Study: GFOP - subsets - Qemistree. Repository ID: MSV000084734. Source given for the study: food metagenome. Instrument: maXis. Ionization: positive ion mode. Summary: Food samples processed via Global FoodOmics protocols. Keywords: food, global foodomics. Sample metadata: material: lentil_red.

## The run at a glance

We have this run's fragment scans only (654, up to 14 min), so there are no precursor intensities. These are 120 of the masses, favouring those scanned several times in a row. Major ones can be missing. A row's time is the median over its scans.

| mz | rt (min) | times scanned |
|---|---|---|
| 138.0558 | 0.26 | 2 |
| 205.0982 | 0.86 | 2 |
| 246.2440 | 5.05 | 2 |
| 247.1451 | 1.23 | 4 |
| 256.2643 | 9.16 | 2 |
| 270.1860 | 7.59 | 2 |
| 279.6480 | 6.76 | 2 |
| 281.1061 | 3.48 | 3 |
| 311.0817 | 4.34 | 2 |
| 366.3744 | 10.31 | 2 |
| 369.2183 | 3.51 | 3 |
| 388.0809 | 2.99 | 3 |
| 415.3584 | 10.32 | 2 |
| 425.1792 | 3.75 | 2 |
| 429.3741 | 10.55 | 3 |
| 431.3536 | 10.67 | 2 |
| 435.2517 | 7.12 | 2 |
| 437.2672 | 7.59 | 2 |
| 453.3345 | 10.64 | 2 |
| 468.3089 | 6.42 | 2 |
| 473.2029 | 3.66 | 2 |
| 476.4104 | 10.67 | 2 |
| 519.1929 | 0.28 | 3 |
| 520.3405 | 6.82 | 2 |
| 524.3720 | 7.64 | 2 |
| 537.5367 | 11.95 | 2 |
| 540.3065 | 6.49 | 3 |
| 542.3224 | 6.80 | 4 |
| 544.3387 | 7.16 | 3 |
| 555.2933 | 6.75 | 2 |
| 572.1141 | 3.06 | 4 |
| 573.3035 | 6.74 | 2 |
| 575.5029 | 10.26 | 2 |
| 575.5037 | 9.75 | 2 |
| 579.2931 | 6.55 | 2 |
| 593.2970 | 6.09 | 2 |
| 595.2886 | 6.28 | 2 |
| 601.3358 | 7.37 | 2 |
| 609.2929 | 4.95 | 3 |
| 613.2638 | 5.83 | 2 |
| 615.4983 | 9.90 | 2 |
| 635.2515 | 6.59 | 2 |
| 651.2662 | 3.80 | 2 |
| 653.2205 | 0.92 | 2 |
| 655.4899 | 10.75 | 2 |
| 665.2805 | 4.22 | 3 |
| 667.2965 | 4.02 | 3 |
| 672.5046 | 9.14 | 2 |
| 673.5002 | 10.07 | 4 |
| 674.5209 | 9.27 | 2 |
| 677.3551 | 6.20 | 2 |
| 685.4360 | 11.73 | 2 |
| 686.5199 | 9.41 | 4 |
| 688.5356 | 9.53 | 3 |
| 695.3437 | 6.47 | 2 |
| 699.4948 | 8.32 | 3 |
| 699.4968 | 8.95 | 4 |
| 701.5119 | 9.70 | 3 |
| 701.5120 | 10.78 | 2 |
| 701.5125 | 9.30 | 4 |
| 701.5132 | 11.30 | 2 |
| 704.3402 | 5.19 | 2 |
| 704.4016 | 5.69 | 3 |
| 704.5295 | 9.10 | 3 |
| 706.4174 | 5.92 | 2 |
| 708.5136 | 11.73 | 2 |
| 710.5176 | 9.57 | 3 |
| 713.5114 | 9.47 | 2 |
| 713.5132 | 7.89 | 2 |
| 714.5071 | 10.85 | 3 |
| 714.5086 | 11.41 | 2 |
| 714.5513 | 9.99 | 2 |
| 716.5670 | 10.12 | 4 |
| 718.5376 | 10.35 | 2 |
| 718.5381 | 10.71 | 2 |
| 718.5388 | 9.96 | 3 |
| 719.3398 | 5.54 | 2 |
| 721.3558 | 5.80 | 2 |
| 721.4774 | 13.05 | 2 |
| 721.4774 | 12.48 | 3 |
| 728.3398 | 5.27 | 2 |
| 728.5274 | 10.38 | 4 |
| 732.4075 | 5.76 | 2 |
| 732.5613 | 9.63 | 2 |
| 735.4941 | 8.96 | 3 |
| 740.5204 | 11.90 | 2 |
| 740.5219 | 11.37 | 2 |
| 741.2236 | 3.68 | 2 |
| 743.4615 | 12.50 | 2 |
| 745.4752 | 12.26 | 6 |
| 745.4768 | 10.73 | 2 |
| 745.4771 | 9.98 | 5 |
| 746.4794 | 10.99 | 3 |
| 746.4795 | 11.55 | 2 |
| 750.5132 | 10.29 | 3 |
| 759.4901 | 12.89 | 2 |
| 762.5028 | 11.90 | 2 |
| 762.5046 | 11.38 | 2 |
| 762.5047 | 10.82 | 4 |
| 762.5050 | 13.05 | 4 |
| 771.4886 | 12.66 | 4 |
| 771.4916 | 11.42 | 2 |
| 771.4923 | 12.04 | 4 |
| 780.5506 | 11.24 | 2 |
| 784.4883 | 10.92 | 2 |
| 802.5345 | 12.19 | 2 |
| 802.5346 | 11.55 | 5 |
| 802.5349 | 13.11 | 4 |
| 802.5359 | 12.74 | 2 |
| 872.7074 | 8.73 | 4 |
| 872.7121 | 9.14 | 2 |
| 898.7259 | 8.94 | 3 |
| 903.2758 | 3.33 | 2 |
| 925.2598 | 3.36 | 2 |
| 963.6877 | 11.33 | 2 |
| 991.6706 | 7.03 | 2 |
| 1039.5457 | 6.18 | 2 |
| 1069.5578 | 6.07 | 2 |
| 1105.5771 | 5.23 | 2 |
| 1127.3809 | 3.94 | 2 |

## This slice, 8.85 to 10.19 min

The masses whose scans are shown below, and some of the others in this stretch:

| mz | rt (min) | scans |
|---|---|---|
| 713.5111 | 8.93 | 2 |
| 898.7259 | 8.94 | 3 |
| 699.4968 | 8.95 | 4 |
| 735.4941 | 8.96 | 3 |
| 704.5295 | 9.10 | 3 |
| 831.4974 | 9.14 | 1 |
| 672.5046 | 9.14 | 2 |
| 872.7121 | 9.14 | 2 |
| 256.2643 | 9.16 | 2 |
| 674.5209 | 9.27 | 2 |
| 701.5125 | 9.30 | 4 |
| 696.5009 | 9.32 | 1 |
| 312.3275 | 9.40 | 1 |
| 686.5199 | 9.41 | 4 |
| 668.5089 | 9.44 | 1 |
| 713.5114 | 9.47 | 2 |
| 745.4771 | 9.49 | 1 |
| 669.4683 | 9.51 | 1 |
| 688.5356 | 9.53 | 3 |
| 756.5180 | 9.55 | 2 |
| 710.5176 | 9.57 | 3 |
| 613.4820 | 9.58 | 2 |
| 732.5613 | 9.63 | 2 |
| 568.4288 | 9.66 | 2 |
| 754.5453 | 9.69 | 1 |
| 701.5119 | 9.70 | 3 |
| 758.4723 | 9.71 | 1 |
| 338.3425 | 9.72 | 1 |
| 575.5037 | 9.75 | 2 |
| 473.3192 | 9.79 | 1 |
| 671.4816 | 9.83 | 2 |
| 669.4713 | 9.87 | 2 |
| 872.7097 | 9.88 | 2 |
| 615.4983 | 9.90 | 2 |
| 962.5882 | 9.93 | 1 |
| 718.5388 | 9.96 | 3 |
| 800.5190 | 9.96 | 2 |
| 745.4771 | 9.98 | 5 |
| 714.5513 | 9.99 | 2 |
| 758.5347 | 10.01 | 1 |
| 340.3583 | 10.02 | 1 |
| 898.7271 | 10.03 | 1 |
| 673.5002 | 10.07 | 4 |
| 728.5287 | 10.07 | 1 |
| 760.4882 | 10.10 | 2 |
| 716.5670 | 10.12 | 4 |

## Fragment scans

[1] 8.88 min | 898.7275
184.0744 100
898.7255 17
[M+H]+ of PC 44:2, C52H100NO8P. (p = 0.91).
Fragment ions:
  184.0744: C5H15NO4P+
  898.7255: C52H101NO8P+ (precursor)

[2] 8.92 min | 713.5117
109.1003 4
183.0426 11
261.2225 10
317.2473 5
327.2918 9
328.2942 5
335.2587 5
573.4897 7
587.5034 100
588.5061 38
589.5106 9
C40H74O8P+; most likely C40H73O8P as [M+H]+. No structure assigned. (p = 0.97). Class: Glycerophospholipids.
Fragment ions:
  183.0426: C5H12O5P+
  261.2225: C18H29O+
  327.2918: C20H39O3+
  335.2587: C21H35O3+
  573.4897: C37H65O4+
  587.5034: C38H67O4+

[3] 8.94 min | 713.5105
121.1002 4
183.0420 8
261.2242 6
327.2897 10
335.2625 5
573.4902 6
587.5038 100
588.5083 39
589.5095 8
C40H74O8P+; most likely C40H73O8P as [M+H]+. No structure assigned. (p = 0.97). Class: Glycerophospholipids.
Fragment ions:
  183.0420: C5H12O5P+
  261.2242: C18H29O+
  327.2897: C20H39O3+
  335.2625: C21H35O3+
  573.4902: C37H65O4+
  587.5038: C38H67O4+

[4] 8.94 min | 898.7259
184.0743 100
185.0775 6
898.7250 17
Lipid: PC 44:2 (C52H100NO8P, [M+H]+).
Fragment ions:
  184.0743: C5H15NO4P+
  898.7250: C52H101NO8P+ (precursor)

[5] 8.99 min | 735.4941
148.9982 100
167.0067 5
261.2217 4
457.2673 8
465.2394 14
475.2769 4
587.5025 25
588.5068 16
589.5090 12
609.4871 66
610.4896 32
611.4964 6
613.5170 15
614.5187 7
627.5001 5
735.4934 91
Appears at about the same time as scan 2, and the two masses fit one molecule, C40H73O8P, as [M+H]+ there and [M+Na]+ here. The ion is then C40H73NaO8P+.
Fragment ions:
  148.9982: C2H7NaO4P+
  465.2394: C23H39NaO6P+
  613.5170: C38H70NaO4+
  735.4934: C40H73NaO8P+ (precursor)

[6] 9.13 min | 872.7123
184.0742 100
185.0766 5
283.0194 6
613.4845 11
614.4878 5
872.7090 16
Level 3: PC 42:1 | C50H98NO8P | [M+H]+. Sum composition; the individual chains are not resolved.
Fragment ions:
  184.0742: C5H15NO4P+
  613.4845: C32H70O8P+
  872.7090: C50H99NO8P+ (precursor)

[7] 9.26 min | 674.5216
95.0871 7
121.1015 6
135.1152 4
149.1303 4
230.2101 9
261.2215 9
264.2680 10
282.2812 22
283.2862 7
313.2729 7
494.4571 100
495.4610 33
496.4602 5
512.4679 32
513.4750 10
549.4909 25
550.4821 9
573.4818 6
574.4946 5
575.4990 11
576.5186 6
C37H72NO9+; most likely C37H71NO9 as [M+H]+. No structure assigned. (p = 0.95). Class: Sphingolipids.
Fragment ions:
  95.0871: C7H11+
  121.1015: C9H13+
  261.2215: C18H29O+
  282.2812: C18H36NO+
  494.4571: C31H60NO3+
  512.4679: C31H62NO4+
  549.4909: C35H65O4+

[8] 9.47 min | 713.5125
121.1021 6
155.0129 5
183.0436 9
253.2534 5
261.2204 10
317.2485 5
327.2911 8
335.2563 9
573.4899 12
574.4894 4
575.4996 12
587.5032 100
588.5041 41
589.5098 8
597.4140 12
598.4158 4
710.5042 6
C40H74O8P+; most likely C40H73O8P as [M+H]+. No structure assigned.

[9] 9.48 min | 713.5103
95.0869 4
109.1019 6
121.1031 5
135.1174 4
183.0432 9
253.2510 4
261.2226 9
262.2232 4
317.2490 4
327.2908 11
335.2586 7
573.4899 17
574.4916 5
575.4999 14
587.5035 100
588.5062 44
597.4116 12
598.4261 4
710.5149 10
C40H74O8P+; most likely C40H73O8P as [M+H]+. No structure assigned. (p = 0.96). Class: Glycerophospholipids.
Fragment ions:
  95.0869: C7H11+
  109.1019: C8H13+
  121.1031: C9H13+
  135.1174: C10H15+
  183.0432: C5H12O5P+
  261.2226: C18H29O+
  317.2490: C21H33O2+
  327.2908: C20H39O3+
  335.2586: C21H35O3+
  573.4899: C37H65O4+
  587.5035: C38H67O4+
  597.4116: C37H58O4P+

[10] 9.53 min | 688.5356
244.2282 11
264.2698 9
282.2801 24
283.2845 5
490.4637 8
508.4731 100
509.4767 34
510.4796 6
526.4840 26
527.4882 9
A weak lead: HexCer 32:1;O3, C38H73NO9, [M+H]+. (p = 0.55).
Fragment ions:
  244.2282: C14H30NO2+
  264.2698: C18H34N+
  282.2801: C18H36NO+
  490.4637: C32H60NO2+
  508.4731: C32H62NO3+
  526.4840: C32H64NO4+

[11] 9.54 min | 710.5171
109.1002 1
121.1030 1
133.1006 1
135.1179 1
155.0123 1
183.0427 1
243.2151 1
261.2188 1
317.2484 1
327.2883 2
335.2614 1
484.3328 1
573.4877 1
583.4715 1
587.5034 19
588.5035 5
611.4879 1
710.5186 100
Comes out with scan 10, and the two masses fit one molecule, C38H73NO9, as [M+H]+ there and [M+Na]+ here. A weak lead: HexCer 32:1;O3, C38H73NO9, [M+Na]+. Another ion of the same compound would help confirm this. (p = 0.51).
Fragment ions:
  121.1030: C9H13+
  135.1179: C10H15+
  335.2614: C21H35O3+
  484.3328: C26H46NO7+
  587.5034: C36H68NaO4+
  611.4879: C34H68NaO7+
  710.5186: C38H73NNaO9+ (precursor)

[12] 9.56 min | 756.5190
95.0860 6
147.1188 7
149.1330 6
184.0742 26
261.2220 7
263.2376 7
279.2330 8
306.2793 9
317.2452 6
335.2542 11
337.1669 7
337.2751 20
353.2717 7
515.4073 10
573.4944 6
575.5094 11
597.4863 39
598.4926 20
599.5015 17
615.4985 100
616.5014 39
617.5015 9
Composition C41H75NO9P+; not identified further. (p = 1.00). Class: Glycerophospholipids.
Fragment ions:
  95.0860: C7H11+
  147.1188: C11H15+
  149.1330: C11H17+
  184.0742: C5H15NO4P+
  261.2220: C18H29O+
  263.2376: C18H31O+
  279.2330: C18H31O2+
  306.2793: C20H36NO+
  337.1669: C18H25O6+
  337.2751: C21H37O3+
  353.2717: C21H37O4+
  575.5094: C37H67O4+
  615.4985: C39H67O5+

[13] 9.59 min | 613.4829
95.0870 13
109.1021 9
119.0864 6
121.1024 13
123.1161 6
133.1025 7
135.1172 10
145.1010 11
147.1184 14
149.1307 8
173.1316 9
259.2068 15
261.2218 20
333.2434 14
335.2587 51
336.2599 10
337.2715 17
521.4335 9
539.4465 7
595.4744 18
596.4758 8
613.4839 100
C39H65O5+; most likely C39H64O5 as [M+H]+. No structure assigned. (p = 0.94). Class: Glycerolipids.
Fragment ions:
  95.0870: C7H11+
  109.1021: C8H13+
  119.0864: C9H11+
  121.1024: C9H13+
  133.1025: C10H13+
  135.1172: C10H15+
  147.1184: C11H15+
  259.2068: C18H27O+
  261.2218: C18H29O+
  333.2434: C21H33O3+
  335.2587: C21H35O3+
  539.4465: C36H59O3+
  595.4744: C39H63O4+
  613.4839: C39H65O5+ (precursor)

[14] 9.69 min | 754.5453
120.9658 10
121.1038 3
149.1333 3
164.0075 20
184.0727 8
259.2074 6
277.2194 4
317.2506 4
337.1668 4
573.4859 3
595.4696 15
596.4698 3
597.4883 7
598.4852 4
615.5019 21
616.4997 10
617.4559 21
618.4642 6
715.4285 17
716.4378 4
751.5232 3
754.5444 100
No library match. No formula scored well. By mass alone: 149.1333 C11H17+.

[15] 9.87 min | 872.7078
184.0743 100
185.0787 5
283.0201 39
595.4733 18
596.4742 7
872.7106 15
Level 3: PC 42:1 | C50H98NO8P | [M+H]+.
Fragment ions:
  184.0743: C5H15NO4P+
  595.4733: C32H68O7P+
  872.7106: C50H99NO8P+ (precursor)

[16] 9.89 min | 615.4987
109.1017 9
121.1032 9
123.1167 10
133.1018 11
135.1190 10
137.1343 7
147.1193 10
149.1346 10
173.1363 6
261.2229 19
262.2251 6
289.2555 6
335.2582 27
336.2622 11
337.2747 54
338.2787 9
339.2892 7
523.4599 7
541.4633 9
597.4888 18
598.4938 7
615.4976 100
Best ion formula, uncertain: C39H67O5+.
Fragment ions:
  109.1017: C8H13+
  123.1167: C9H15+
  133.1018: C10H13+
  137.1343: C10H17+
  149.1346: C11H17+
  261.2229: C18H29O+
  289.2555: C20H33O+
  335.2582: C21H35O3+
  337.2747: C21H37O3+
  541.4633: C36H61O3+
  597.4888: C39H65O4+
  615.4976: C39H67O5+ (precursor)

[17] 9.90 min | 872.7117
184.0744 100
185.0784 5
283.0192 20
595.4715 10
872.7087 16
Fragments are those of a phosphatidylcholine. Mass fits PC 42:1, C50H98NO8P, as [M+H]+.
Fragment ions:
  184.0744: C5H15NO4P+
  595.4715: C32H68O7P+
  872.7087: C50H99NO8P+ (precursor)

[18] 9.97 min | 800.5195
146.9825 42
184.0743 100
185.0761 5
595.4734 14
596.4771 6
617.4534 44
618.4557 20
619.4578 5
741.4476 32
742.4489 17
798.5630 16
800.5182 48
Composition C44H76NNaO8P+; not identified further. (p = 0.98). Class: Glycerophospholipids.
Fragment ions:
  146.9825: C2H5NaO4P+
  741.4476: C41H67NaO8P+
  742.4489: C40H66NNaO8P+
  800.5182: C44H76NNaO8P+ (precursor)

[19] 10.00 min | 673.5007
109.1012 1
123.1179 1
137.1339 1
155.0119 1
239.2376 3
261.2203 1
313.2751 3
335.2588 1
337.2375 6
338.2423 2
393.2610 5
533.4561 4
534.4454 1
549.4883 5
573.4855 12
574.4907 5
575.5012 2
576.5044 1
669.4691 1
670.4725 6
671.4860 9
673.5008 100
Best ion formula, uncertain: C39H70NaO7+.
Fragment ions:
  109.1012: C8H13+
  123.1179: C9H15+
  137.1339: C10H17+
  239.2376: C16H31O+
  261.2203: C16H30NaO+
  313.2751: C19H37O3+
  533.4561: C32H62NaO4+
  573.4855: C35H66NaO4+
  575.5012: C35H68NaO4+
  673.5008: C39H70NaO7+ (precursor)

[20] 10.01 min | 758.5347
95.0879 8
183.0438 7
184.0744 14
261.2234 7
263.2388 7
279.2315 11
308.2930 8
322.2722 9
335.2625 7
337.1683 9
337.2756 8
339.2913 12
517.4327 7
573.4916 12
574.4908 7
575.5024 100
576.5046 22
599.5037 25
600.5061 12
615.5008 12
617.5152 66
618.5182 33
Best ion formula, uncertain: C41H77NO9P+. (p = 0.81). Class: Glycerophospholipids.
Fragment ions:
  183.0438: C5H12O5P+
  184.0744: C5H15NO4P+
  261.2234: C18H29O+
  263.2388: C18H31O+
  337.1683: C18H25O6+
  337.2756: C21H37O3+
  339.2913: C21H39O3+
  573.4916: C37H65O4+
  599.5037: C39H67O4+
  615.5008: C39H67O5+
  617.5152: C39H69O5+

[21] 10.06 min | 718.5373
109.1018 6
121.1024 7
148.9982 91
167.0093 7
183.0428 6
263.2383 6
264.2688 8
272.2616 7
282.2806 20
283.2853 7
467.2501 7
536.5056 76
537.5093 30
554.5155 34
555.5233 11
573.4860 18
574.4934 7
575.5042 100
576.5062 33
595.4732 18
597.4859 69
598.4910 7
Composition C39H77NO8P+; not identified further. (p = 0.93). Class: Glycerophospholipids.
Fragment ions:
  109.1018: C8H13+
  121.1024: C9H13+
  183.0428: C5H12O5P+
  263.2383: C18H31O+
  264.2688: C18H34N+
  272.2616: C16H34NO2+
  282.2806: C18H36NO+
  536.5056: C34H66NO3+
  554.5155: C34H68NO4+
  575.5042: C37H67O4+
  595.4732: C32H68O7P+
  597.4859: C32H70O7P+

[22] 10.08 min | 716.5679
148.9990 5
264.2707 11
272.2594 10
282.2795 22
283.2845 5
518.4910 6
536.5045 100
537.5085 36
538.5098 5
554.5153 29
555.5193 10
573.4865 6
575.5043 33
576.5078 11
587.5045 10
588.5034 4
C40H78NO9+; most likely C40H77NO9 as [M+H]+. No structure assigned. (p = 0.96).
Fragment ions:
  264.2707: C18H34N+
  272.2594: C16H34NO2+
  282.2795: C18H36NO+
  536.5045: C34H66NO3+
  554.5153: C34H68NO4+
  575.5043: C37H67O4+
  587.5045: C38H67O4+
  588.5034: C37H66NO4+

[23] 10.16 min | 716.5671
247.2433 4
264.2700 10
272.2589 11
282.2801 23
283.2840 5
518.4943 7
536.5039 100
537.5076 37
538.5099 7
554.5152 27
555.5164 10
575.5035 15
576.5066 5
C40H78NO9+; most likely C40H77NO9 as [M+H]+. No structure assigned. (p = 0.98). Class: Sphingolipids.
Fragment ions:
  247.2433: C18H31+
  264.2700: C18H34N+
  272.2589: C16H34NO2+
  282.2801: C18H36NO+
  518.4943: C34H64NO2+
  536.5039: C34H66NO3+
  554.5152: C34H68NO4+
  575.5035: C37H67O4+

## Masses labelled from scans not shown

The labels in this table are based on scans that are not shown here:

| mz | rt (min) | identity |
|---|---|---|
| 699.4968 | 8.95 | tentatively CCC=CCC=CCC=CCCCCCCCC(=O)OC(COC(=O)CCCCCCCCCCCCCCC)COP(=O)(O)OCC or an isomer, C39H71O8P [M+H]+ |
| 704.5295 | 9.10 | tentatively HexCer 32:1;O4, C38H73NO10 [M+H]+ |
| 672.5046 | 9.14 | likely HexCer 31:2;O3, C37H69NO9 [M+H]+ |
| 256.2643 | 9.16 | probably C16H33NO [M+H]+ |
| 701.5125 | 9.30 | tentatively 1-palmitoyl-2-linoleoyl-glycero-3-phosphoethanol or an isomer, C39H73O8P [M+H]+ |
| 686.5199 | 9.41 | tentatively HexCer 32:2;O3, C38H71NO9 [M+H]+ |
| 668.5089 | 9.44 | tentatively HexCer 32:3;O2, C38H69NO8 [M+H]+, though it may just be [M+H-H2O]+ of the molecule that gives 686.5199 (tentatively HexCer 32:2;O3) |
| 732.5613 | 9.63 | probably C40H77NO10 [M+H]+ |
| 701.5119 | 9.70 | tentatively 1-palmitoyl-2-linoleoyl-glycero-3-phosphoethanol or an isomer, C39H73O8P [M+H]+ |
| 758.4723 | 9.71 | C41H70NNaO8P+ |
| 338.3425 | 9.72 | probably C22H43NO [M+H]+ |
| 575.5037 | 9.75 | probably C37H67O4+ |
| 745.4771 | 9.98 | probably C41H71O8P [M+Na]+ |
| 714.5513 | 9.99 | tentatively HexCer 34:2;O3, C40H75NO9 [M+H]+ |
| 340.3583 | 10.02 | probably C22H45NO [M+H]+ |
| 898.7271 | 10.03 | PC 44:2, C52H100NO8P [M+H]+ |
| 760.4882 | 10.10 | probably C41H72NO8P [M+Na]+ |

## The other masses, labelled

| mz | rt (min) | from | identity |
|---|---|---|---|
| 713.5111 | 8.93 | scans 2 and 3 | probably C40H73O8P [M+H]+ |
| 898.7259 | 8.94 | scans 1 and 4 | PC 44:2, C52H100NO8P [M+H]+ |
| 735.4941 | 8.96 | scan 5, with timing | probably [M+Na]+ of the molecule that gives 713.5111 (C40H73O8P) |
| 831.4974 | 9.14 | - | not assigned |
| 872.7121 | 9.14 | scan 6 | PC 42:1, C50H98NO8P [M+H]+ |
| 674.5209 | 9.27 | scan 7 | probably C37H71NO9 [M+H]+ |
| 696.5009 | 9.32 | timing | probably [M+Na]+ of the molecule that gives 674.5209 (C37H71NO9) |
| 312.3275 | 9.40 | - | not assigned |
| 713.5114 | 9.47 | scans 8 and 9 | probably C40H73O8P [M+H]+ |
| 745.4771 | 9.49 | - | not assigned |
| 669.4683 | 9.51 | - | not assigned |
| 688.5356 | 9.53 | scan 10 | tentatively HexCer 32:1;O3, C38H73NO9 [M+H]+ |
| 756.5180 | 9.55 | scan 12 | C41H75NO9P+ |
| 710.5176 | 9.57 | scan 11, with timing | probably [M+Na]+ of the molecule that gives 688.5356 (tentatively HexCer 32:1;O3) |
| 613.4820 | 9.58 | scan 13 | probably C39H64O5 [M+H]+ |
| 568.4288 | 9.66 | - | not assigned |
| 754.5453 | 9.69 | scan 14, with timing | probably [M+Na]+ of the molecule that gives 732.5613 (C40H77NO10) |
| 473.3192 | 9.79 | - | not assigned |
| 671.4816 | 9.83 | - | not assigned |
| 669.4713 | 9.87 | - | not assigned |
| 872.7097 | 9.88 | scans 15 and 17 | PC 42:1, C50H98NO8P [M+H]+ |
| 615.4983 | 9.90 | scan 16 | tentatively C39H67O5+ |
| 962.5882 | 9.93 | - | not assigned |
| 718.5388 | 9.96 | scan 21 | C39H77NO8P+ |
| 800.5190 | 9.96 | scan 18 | C44H76NNaO8P+ |
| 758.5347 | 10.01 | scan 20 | tentatively C41H77NO9P+ |
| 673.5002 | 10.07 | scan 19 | tentatively C39H70NaO7+ |
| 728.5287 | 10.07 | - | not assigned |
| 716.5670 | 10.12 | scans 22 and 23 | probably C40H77NO9 [M+H]+ |

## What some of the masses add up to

- At 8.93 min, 2 masses probably come from one molecule, C40H73O8P: 713.5111 [M+H]+ and 735.4941 [M+Na]+.
- At 9.27 min, 2 masses probably come from one molecule, C37H71NO9: 674.5209 [M+H]+ and 696.5009 [M+Na]+.
- At 9.53 min, 2 masses probably come from one molecule, tentatively HexCer 32:1;O3 (C38H73NO9): 688.5356 [M+H]+ and 710.5176 [M+Na]+.
- At 9.63 min, 2 masses probably come from one molecule, C40H77NO10: 732.5613 [M+H]+ and 754.5453 [M+Na]+.